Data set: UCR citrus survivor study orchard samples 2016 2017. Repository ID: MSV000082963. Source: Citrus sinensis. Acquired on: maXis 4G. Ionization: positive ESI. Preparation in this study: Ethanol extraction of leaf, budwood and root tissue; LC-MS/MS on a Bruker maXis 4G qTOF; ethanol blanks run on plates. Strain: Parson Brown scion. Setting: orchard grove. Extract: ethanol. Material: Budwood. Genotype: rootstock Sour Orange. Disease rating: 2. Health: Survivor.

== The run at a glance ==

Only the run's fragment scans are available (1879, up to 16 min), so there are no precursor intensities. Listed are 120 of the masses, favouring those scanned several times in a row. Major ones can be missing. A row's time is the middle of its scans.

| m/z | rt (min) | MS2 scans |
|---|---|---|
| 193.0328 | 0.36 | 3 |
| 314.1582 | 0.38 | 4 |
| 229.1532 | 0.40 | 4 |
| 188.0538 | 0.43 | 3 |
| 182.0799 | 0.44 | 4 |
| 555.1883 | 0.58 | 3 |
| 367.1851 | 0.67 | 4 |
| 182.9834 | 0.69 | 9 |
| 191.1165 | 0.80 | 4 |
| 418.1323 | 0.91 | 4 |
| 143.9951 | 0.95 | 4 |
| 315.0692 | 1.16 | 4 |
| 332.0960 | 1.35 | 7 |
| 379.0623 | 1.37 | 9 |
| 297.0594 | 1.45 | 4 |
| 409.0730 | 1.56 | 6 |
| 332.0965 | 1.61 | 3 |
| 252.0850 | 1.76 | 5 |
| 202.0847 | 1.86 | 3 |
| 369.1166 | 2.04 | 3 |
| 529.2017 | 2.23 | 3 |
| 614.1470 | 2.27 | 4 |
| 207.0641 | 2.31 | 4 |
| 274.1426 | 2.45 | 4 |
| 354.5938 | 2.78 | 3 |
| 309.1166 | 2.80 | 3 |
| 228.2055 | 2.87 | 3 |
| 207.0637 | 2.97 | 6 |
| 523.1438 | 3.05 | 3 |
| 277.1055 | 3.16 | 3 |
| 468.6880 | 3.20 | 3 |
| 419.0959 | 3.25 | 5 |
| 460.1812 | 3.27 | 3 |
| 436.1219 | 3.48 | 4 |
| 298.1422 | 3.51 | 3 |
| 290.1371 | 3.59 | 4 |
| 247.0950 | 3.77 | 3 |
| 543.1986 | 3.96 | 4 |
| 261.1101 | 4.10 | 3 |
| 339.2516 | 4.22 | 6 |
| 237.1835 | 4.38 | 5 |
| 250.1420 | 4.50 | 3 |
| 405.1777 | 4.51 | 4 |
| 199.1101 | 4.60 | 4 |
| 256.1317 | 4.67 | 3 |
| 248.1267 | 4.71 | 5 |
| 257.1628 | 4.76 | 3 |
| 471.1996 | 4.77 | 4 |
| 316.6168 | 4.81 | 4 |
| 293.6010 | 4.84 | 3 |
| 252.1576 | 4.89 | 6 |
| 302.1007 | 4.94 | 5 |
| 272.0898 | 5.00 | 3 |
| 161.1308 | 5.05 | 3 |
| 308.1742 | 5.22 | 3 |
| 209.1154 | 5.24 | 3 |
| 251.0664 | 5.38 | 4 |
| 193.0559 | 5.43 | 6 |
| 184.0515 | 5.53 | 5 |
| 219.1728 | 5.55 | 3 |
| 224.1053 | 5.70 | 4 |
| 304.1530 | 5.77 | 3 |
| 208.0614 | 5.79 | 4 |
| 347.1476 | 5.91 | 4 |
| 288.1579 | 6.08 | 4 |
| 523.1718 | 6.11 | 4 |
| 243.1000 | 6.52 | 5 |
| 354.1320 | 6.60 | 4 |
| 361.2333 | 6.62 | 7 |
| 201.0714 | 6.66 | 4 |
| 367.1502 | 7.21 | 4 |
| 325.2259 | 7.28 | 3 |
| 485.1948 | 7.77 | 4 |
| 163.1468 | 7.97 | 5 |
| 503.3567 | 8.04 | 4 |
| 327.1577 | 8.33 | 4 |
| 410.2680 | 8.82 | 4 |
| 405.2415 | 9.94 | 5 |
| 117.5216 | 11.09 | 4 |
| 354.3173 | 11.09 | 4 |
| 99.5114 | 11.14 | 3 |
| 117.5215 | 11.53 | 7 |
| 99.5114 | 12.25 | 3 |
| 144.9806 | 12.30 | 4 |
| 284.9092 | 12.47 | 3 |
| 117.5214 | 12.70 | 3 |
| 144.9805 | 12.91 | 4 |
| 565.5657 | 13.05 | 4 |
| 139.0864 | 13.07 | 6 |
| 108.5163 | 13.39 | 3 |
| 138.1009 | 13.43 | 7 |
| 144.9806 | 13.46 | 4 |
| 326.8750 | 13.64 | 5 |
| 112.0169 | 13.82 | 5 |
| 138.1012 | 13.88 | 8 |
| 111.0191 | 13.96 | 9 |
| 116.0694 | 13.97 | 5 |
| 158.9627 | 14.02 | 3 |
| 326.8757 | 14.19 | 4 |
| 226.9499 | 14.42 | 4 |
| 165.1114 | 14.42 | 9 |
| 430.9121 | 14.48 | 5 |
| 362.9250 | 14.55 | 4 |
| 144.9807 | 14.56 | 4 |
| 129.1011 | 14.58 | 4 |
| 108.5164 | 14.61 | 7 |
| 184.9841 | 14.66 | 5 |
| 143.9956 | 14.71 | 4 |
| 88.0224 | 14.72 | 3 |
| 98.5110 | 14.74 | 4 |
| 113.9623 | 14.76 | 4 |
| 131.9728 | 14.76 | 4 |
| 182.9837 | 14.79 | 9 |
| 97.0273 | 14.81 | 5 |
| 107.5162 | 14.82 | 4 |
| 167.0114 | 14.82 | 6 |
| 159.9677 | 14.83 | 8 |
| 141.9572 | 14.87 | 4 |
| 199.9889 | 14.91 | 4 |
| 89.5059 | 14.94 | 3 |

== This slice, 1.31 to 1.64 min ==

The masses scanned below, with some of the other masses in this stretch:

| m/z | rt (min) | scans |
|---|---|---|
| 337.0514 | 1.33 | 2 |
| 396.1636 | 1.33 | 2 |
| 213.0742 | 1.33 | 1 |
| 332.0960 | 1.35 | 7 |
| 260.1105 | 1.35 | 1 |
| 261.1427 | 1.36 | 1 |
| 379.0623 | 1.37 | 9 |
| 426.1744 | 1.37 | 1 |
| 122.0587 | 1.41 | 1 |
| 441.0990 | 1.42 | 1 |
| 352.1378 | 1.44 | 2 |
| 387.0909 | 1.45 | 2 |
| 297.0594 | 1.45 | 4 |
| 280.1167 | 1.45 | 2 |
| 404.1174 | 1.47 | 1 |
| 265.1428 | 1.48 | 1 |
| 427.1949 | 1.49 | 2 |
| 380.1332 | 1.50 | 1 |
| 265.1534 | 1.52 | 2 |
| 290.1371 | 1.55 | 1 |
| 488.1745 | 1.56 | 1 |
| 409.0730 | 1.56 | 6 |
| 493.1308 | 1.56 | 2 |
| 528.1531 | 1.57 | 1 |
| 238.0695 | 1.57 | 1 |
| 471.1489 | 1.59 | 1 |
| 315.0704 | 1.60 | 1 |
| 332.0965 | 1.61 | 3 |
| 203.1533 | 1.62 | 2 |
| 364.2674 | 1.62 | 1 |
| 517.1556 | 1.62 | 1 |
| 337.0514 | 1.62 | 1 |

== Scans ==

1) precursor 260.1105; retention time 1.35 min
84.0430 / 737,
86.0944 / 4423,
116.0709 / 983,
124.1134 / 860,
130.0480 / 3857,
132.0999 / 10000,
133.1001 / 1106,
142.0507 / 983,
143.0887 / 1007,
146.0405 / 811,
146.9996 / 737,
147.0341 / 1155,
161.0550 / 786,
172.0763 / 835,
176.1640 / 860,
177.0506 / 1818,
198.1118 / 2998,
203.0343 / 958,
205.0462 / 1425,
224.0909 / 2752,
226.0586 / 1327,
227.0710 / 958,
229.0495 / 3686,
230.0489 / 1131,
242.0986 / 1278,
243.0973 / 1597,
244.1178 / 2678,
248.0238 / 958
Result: Ion formula probably C11H18NO6+.

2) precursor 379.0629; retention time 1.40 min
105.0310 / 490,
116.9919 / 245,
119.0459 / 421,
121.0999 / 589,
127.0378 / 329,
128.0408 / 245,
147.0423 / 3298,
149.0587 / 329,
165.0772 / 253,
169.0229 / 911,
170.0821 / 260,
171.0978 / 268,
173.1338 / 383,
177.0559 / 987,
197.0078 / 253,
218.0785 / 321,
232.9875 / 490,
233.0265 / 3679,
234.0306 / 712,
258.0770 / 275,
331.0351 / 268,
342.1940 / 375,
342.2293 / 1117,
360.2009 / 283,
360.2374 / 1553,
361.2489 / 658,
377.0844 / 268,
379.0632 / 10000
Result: C15H16NaO10+; most likely C15H16O10 as [M+Na]+. No structure assigned. A better scan would help confirm this. Confidence 0.75.
Assigned peaks: 379.0632 precursor; 232.9875 C5H6NaO9+; 197.0078 C8H5O6+; 149.0587 C9H9O2+; 147.0423 C9H7O2+; 127.0378 C6H7O3+; 121.0999 C9H13+; 119.0459 C6H8NaO+; 105.0310 C5H6NaO+
Possible structures for C15H16O10 [M+Na]+ (probability): Coumaroyl + C6H9O8, O=C(C=Cc1ccc(O)cc1)OC(C(=O)O)C(O)C(O)C(O)C(=O)O 0.16; other 0.84

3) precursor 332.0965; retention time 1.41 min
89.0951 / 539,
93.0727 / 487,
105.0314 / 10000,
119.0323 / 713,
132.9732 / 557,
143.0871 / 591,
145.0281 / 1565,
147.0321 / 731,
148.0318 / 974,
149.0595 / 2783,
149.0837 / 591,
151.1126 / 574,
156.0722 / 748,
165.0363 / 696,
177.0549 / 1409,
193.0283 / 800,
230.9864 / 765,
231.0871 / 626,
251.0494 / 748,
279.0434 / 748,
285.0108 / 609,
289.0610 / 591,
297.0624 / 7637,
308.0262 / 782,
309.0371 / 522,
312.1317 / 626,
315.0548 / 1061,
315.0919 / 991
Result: The ion is C13H18NO9+. A better scan would help confirm this.

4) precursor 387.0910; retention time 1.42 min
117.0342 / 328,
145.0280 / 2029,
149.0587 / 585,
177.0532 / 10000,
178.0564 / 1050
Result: [M+H]+ of C16H18O11; best candidate, uncertain: O-Feruloylgalactaric acid, COc1cc(C=CC(=O)OC(C(=O)O)C(O)C(O)C(O)C(=O)O)ccc1O. Confidence 0.50.
Assigned peaks: 177.0532 C10H9O3+; 149.0587 C9H9O2+; 145.0280 C9H5O2+
Possible structures for C16H18O11 [M+H]+ (probability): O-Feruloylgalactaric acid, COc1cc(C=CC(=O)OC(C(=O)O)C(O)C(O)C(O)C(=O)O)ccc1O 0.50; other 0.50

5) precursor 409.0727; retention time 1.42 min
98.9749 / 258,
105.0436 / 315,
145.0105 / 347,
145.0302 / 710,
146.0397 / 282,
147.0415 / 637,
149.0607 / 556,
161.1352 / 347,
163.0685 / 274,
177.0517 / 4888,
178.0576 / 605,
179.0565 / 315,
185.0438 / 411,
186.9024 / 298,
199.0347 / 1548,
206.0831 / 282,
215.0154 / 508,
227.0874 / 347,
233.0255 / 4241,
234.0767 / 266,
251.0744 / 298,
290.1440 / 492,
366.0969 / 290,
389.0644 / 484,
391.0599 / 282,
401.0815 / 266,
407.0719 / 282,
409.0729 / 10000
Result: Ion formula probably C16H18NaO11+. Confidence 0.67.
Assigned peaks: 409.0729 precursor; 391.0599 C16H16NaO10+ loss of H2O; 251.0744 C9H15O8+; 233.0255 C6H10NaO8+; 215.0154 C6H8NaO7+; 199.0347 C10H8NaO3+; 185.0438 C8H9O5+; 177.0517 C8H10NaO3+; 147.0415 C7H8NaO2+; 145.0105 C3H6NaO5+
Possible structures for C16H18O11 [M+Na]+ (probability): O-Feruloylgalactaric acid, COc1cc(C=CC(=O)OC(C(=O)O)C(O)C(O)C(O)C(=O)O)ccc1O 0.14; other 0.86

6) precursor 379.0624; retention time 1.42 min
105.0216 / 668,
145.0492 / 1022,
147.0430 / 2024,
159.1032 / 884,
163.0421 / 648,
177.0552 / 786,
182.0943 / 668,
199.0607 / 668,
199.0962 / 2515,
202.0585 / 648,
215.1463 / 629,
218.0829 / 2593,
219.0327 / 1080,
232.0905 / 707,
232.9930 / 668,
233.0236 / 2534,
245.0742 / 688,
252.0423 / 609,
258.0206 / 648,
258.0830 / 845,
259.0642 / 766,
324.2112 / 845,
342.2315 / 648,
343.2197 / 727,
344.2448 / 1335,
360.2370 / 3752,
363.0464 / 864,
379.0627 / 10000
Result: Ion formula probably C15H16NaO10+. A better scan would help confirm this.

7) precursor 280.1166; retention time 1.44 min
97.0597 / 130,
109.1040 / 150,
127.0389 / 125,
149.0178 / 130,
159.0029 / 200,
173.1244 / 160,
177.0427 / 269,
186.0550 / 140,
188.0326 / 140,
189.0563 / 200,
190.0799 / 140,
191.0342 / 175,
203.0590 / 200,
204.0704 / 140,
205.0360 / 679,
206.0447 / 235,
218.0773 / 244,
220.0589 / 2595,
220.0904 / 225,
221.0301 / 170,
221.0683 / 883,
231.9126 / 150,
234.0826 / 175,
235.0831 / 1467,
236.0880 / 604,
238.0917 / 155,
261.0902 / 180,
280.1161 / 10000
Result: C14H18NO5+; most likely C14H17NO5 as [M+H]+. No structure assigned. A better scan would help confirm this. Confidence 0.71.
Assigned peaks: 280.1161 precursor; 235.0831 C12H13NO4+•; 221.0683 C11H11NO4+•; 220.0589 C11H10NO4+ loss of C3H8O; 206.0447 C10H8NO4+ loss of C4H10O; 205.0360 C10H7NO4+•; 186.0550 C11H8NO2+; 127.0389 C6H7O3+

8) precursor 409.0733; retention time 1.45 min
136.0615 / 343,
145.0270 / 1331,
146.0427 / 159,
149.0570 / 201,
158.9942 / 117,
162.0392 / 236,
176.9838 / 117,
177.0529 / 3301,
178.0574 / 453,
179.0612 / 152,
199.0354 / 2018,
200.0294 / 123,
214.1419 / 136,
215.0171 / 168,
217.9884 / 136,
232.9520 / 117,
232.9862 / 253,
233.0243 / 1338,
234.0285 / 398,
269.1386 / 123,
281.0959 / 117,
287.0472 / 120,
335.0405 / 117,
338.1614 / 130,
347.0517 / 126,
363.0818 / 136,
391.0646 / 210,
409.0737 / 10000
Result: [M+Na]+ of C16H18O11, probably O-Feruloylgalactaric acid, COc1cc(C=CC(=O)OC(C(=O)O)C(O)C(O)C(O)C(=O)O)ccc1O. Confidence 0.81. Likely class: Organooxygen compounds.
Assigned peaks: 409.0737 precursor; 233.0243 C6H10NaO8+; 215.0171 C8H7O7+; 199.0354 C10H8NaO3+; 177.0529 C10H9O3+ feruloyl acylium; 149.0570 C7H10NaO2+; 145.0270 C9H5O2+
Possible structures for C16H18O11 [M+Na]+ (probability): O-Feruloylgalactaric acid, COc1cc(C=CC(=O)OC(C(=O)O)C(O)C(O)C(O)C(=O)O)ccc1O 0.81; other 0.19

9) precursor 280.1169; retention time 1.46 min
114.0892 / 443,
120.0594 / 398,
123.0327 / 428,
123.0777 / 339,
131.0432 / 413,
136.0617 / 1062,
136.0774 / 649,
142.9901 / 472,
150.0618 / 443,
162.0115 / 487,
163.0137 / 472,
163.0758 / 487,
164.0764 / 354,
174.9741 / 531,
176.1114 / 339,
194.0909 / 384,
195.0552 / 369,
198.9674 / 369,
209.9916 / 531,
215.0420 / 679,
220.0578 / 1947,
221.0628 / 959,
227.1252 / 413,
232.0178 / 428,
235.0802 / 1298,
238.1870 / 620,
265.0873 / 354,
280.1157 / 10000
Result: Ion formula probably C14H18NO5+. A better scan would help confirm this.

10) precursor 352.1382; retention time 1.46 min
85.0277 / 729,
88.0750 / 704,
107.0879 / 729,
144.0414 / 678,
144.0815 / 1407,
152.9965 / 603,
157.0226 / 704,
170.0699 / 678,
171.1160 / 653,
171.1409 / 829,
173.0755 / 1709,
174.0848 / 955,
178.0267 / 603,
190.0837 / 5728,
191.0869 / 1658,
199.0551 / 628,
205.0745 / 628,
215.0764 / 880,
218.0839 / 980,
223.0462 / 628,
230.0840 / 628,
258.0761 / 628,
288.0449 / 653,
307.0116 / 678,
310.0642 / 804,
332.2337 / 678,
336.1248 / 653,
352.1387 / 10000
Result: The ion is C17H22NO7+. A better scan would help confirm this.

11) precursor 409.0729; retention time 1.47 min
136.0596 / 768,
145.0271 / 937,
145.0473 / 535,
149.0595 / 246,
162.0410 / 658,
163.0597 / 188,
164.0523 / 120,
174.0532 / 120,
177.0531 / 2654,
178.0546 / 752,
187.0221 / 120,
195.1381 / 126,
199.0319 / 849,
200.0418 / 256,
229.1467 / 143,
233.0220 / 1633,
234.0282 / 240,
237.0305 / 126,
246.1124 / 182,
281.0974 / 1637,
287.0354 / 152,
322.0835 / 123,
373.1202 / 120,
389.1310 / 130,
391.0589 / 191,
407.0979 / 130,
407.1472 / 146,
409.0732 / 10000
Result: Ion formula probably C16H18NaO11+. Confidence 0.51.
Assigned peaks: 409.0732 precursor; 391.0589 C16H16NaO10+ loss of H2O; 287.0354 C9H12NaO9+; 187.0221 C7H7O6+; 177.0531 C10H9O3+; 163.0597 C6H11O5+; 149.0595 C9H9O2+; 145.0271 C9H5O2+

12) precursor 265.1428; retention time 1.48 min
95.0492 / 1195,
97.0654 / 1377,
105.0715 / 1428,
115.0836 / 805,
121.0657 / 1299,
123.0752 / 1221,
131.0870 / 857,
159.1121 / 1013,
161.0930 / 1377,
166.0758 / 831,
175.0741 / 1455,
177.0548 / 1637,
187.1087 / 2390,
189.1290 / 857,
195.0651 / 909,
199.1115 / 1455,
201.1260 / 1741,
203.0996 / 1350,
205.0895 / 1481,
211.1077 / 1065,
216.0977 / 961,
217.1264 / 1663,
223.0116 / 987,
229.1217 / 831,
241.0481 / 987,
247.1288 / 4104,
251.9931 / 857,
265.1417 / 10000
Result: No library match. No formula scored well. Precursor loses 2 H2O to 229.1217, CH2O2 + H2O to 201.1260. Fragments with one fitting formula: 95.0492 C6H7O+.

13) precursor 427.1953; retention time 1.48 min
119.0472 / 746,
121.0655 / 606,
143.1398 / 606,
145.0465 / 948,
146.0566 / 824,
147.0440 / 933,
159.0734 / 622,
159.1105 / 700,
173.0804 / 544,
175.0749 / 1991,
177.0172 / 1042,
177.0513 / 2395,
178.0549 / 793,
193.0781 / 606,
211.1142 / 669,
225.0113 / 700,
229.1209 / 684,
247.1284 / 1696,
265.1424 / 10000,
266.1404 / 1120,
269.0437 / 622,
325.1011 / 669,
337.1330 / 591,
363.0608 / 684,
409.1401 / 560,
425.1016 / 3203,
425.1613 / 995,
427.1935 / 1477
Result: C21H31O9+; most likely C21H30O9 as [M+H]+. No structure assigned. A better scan would help confirm this. Confidence 0.70.
Assigned peaks: 427.1935 precursor; 265.1424 C15H21O4+; 229.1209 C15H17O2+; 177.0172 C9H5O4+; 175.0749 C11H11O2+; 173.0804 C8H13O4+; 147.0440 C9H7O2+

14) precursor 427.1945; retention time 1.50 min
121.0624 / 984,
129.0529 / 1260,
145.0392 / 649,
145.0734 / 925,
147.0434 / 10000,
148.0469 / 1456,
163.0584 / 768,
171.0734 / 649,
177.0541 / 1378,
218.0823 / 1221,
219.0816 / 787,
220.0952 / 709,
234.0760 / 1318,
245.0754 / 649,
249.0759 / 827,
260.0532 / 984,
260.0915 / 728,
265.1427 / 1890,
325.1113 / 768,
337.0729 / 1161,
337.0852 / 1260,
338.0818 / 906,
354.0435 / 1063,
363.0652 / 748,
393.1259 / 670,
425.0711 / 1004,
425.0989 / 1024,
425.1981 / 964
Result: C21H31O9+; most likely C21H30O9 as [M+H]+. No structure assigned. A better scan would help confirm this. Confidence 0.73.
Assigned peaks: 265.1427 C15H21O4+; 177.0541 C10H9O3+; 163.0584 C6H11O5+; 147.0434 C9H7O2+; 129.0529 C6H9O3+

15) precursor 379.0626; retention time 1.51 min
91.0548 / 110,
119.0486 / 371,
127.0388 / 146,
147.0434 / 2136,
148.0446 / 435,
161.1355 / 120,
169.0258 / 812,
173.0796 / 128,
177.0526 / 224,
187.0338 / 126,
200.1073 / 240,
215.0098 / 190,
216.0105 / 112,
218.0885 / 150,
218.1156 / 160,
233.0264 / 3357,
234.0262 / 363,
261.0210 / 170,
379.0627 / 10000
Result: [M+Na]+ of C15H16O10; best candidate, uncertain: Coumaroyl + C6H9O8, O=C(C=Cc1ccc(O)cc1)OC(C(=O)O)C(O)C(O)C(O)C(=O)O. Confidence 0.63.
Assigned peaks: 379.0627 precursor; 177.0526 C10H9O3+; 169.0258 C9H6NaO2+; 147.0434 C9H7O2+; 127.0388 C6H7O3+; 119.0486 C8H7O+
Possible structures for C15H16O10 [M+Na]+ (probability): Coumaroyl + C6H9O8, O=C(C=Cc1ccc(O)cc1)OC(C(=O)O)C(O)C(O)C(O)C(=O)O 0.63; other 0.37

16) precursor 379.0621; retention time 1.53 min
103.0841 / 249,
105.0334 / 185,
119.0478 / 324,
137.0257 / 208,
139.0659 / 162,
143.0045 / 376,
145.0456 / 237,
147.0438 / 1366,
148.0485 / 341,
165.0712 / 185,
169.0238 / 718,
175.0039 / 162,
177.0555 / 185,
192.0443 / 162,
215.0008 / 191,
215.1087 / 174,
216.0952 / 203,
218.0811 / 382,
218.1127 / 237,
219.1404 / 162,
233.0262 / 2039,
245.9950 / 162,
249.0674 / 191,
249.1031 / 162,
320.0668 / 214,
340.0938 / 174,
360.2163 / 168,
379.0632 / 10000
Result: [M+Na]+ of C15H16O10; a weak lead is Coumaroyl + C6H9O8, O=C(C=Cc1ccc(O)cc1)OC(C(=O)O)C(O)C(O)C(O)C(=O)O or something close to it. A better scan would help confirm this. Confidence 0.54.
Assigned peaks: 379.0632 precursor; 169.0238 C9H6NaO2+; 147.0438 C9H7O2+; 145.0456 C4H10NaO4+; 119.0478 C8H7O+; 105.0334 C7H5O+
Possible structures for C15H16O10 [M+Na]+ (probability): Coumaroyl + C6H9O8, O=C(C=Cc1ccc(O)cc1)OC(C(=O)O)C(O)C(O)C(O)C(=O)O 0.22; other 0.78

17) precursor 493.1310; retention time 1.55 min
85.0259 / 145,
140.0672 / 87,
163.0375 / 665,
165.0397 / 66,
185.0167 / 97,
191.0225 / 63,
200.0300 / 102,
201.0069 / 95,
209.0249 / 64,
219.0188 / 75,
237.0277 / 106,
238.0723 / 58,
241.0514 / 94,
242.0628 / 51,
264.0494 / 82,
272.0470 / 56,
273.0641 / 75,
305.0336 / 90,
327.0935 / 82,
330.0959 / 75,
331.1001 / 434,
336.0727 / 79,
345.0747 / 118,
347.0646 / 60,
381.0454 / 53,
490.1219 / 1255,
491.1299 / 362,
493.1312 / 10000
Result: The ion is C21H26NaO12+.

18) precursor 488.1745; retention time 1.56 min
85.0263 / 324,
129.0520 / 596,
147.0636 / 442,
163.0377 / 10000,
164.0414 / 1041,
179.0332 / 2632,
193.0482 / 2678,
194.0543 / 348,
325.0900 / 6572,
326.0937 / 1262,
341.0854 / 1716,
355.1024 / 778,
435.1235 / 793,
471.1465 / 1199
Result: [M+NH4]+ of C21H26O12; a weak lead is CC1OC(OCC2OC(Oc3ccc4ccc(=O)oc4c3)C(O)C(O)C2O)C(O)C(O)C1O or something close to it. Confidence 0.51.
Assigned peaks: 471.1465 C21H27O12+ loss of NH3; 435.1235 C21H23O10+ loss of 2 H2O + NH3; 341.0854 C15H17O9+; 325.0900 C15H17O8+; 193.0482 C10H9O4+; 179.0332 C9H7O4+; 163.0377 C9H7O3+; 147.0636 C6H11O4+

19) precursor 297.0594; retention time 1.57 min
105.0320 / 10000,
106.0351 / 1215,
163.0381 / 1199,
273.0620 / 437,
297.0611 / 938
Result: C13H13O8+; most likely C13H12O8 as [M+H]+. No structure assigned. A better scan would help confirm this. Confidence 0.72.
Assigned peaks: 297.0611 precursor; 163.0381 C9H7O3+; 105.0320 C7H5O+
Possible structures for C13H12O8 [M+H]+ (probability): 2-(2-benzoyloxy-2-oxoethyl)-2-hydroxybutanedioic acid, O=C(O)CC(O)(CC(=O)OC(=O)c1ccccc1)C(=O)O 0.08; 2-benzoyloxypropane-1,2,3-tricarboxylic acid, O=C(O)CC(CC(=O)O)(OC(=O)c1ccccc1)C(=O)O 0.05; other 0.87

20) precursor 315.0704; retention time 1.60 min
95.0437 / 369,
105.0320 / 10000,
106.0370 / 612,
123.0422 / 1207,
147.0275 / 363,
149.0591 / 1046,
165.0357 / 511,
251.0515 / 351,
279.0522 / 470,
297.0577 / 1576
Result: [M+H]+ of C13H14O9; best candidate, uncertain: 2-benzoyloxy-3,4,5-trihydroxyhexanedioic acid, O=C(OC(C(=O)O)C(O)C(O)C(O)C(=O)O)c1ccccc1. Confidence 0.62.
Assigned peaks: 297.0577 C13H13O8+ loss of H2O; 149.0591 C9H9O2+; 123.0422 C7H7O2+; 105.0320 C7H5O+
Possible structures for C13H14O9 [M+H]+ (probability): 2-benzoyloxy-3,4,5-trihydroxyhexanedioic acid, O=C(OC(C(=O)O)C(O)C(O)C(O)C(=O)O)c1ccccc1 0.62; other 0.38

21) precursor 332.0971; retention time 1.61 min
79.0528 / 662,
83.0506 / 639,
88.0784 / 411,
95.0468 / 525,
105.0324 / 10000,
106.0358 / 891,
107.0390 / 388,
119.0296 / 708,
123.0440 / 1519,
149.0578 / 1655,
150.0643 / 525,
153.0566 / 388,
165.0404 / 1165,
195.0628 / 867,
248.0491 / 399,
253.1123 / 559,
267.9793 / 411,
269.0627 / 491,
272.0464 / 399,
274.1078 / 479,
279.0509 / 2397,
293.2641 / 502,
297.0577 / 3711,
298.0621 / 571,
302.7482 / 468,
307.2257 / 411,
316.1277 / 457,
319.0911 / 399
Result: Appears at about the same time as scan 20, and the two masses fit one molecule, C13H14O9, as [M+H]+ there and [M+NH4]+ here. So this ion is probably C13H18NO9+.
Assigned peaks: 297.0577 C13H13O8+ loss of H2O + NH3; 269.0627 C12H13O7+ loss of CH5NO2; 195.0628 C10H11O4+; 165.0404 C8H7NO3+•; 149.0578 C9H9O2+; 123.0440 C7H7O2+; 105.0324 C7H5O+; 79.0528 C6H7+
Possible structures for C13H14O9 [M+NH4]+ (probability): 2-benzoyloxy-3,4,5-trihydroxyhexanedioic acid, O=C(OC(C(=O)O)C(O)C(O)C(O)C(=O)O)c1ccccc1 0.45; O=C(OC(C(O)C(=O)O)C(O)C(O)C(=O)O)c1ccccc1 (in silico) 0.04; other 0.51

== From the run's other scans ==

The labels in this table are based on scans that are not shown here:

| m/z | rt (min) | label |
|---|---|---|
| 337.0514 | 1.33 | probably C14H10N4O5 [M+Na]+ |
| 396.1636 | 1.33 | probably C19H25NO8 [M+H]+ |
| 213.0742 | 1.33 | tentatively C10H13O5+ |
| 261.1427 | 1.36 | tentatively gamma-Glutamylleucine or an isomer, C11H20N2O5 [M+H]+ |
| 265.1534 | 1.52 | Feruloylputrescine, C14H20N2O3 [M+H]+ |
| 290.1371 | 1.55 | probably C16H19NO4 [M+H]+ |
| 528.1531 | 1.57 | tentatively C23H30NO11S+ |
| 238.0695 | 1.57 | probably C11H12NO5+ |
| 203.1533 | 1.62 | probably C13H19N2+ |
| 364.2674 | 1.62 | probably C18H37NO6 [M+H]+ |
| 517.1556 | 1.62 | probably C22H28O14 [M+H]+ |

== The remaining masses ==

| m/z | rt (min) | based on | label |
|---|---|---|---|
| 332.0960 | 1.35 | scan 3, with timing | probably C13H18NO9+, though it may just be [M+NH4]+ of the molecule that gives 337.0514 (C14H10N4O5) |
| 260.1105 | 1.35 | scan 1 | tentatively C11H18NO6+ |
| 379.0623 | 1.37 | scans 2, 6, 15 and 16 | tentatively Coumaroyl + C6H9O8, C15H16O10 [M+Na]+ |
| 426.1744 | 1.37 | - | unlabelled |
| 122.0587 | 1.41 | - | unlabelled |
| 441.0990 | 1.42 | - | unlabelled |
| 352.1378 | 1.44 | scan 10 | probably C17H22NO7+ |
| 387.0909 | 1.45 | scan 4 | tentatively O-Feruloylgalactaric acid, C16H18O11 [M+H]+ |
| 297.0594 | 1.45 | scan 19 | probably C13H12O8 [M+H]+ |
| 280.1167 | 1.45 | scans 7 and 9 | probably C14H17NO5 [M+H]+ |
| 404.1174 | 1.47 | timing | probably [M+NH4]+ of the molecule that gives 387.0909 (tentatively O-Feruloylgalactaric acid) |
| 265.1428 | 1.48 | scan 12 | unlabelled |
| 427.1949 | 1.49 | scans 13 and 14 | probably C21H30O9 [M+H]+ |
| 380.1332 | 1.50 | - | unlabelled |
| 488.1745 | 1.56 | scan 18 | tentatively CC1OC(OCC2OC(Oc3ccc4ccc(=O)oc4c3)C(O)C(O)C2O)C(O)C(O)C1O or an isomer, C21H26O12 [M+NH4]+ |
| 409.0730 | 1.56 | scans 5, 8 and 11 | likely O-Feruloylgalactaric acid, C16H18O11 [M+Na]+ |
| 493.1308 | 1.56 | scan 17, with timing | probably [M+Na]+ of the molecule that gives 488.1745 (C21H26O12) |
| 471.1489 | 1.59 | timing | probably [M+H]+ of the molecule that gives 488.1745 (C21H26O12) |
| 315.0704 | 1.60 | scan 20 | tentatively 2-benzoyloxy-3,4,5-trihydroxyhexanedioic acid, C13H14O9 [M+H]+ |
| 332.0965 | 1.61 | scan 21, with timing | probably [M+NH4]+ of the molecule that gives 315.0704 (C13H14O9) |
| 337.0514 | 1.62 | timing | probably [M+Na]+ of the molecule that gives 315.0704 (C13H14O9) |

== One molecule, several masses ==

- At 1.45 min, 2 masses probably come from one molecule, tentatively O-Feruloylgalactaric acid (C16H18O11): 387.0909 [M+H]+ and 404.1174 [M+NH4]+.
- At 1.56 min, 3 masses probably come from one molecule, tentatively CC1OC(OCC2OC(Oc3ccc4ccc(=O)oc4c3)C(O)C(O)C2O)C(O)C(O)C1O or an isomer (C21H26O12): 488.1745 [M+NH4]+, 471.1489 [M+H]+ and 493.1308 [M+Na]+.
- At 1.60 min, 3 masses probably come from one molecule, tentatively 2-benzoyloxy-3,4,5-trihydroxyhexanedioic acid (C13H14O9): 315.0704 [M+H]+, 337.0514 [M+Na]+ and 332.0965 [M+NH4]+.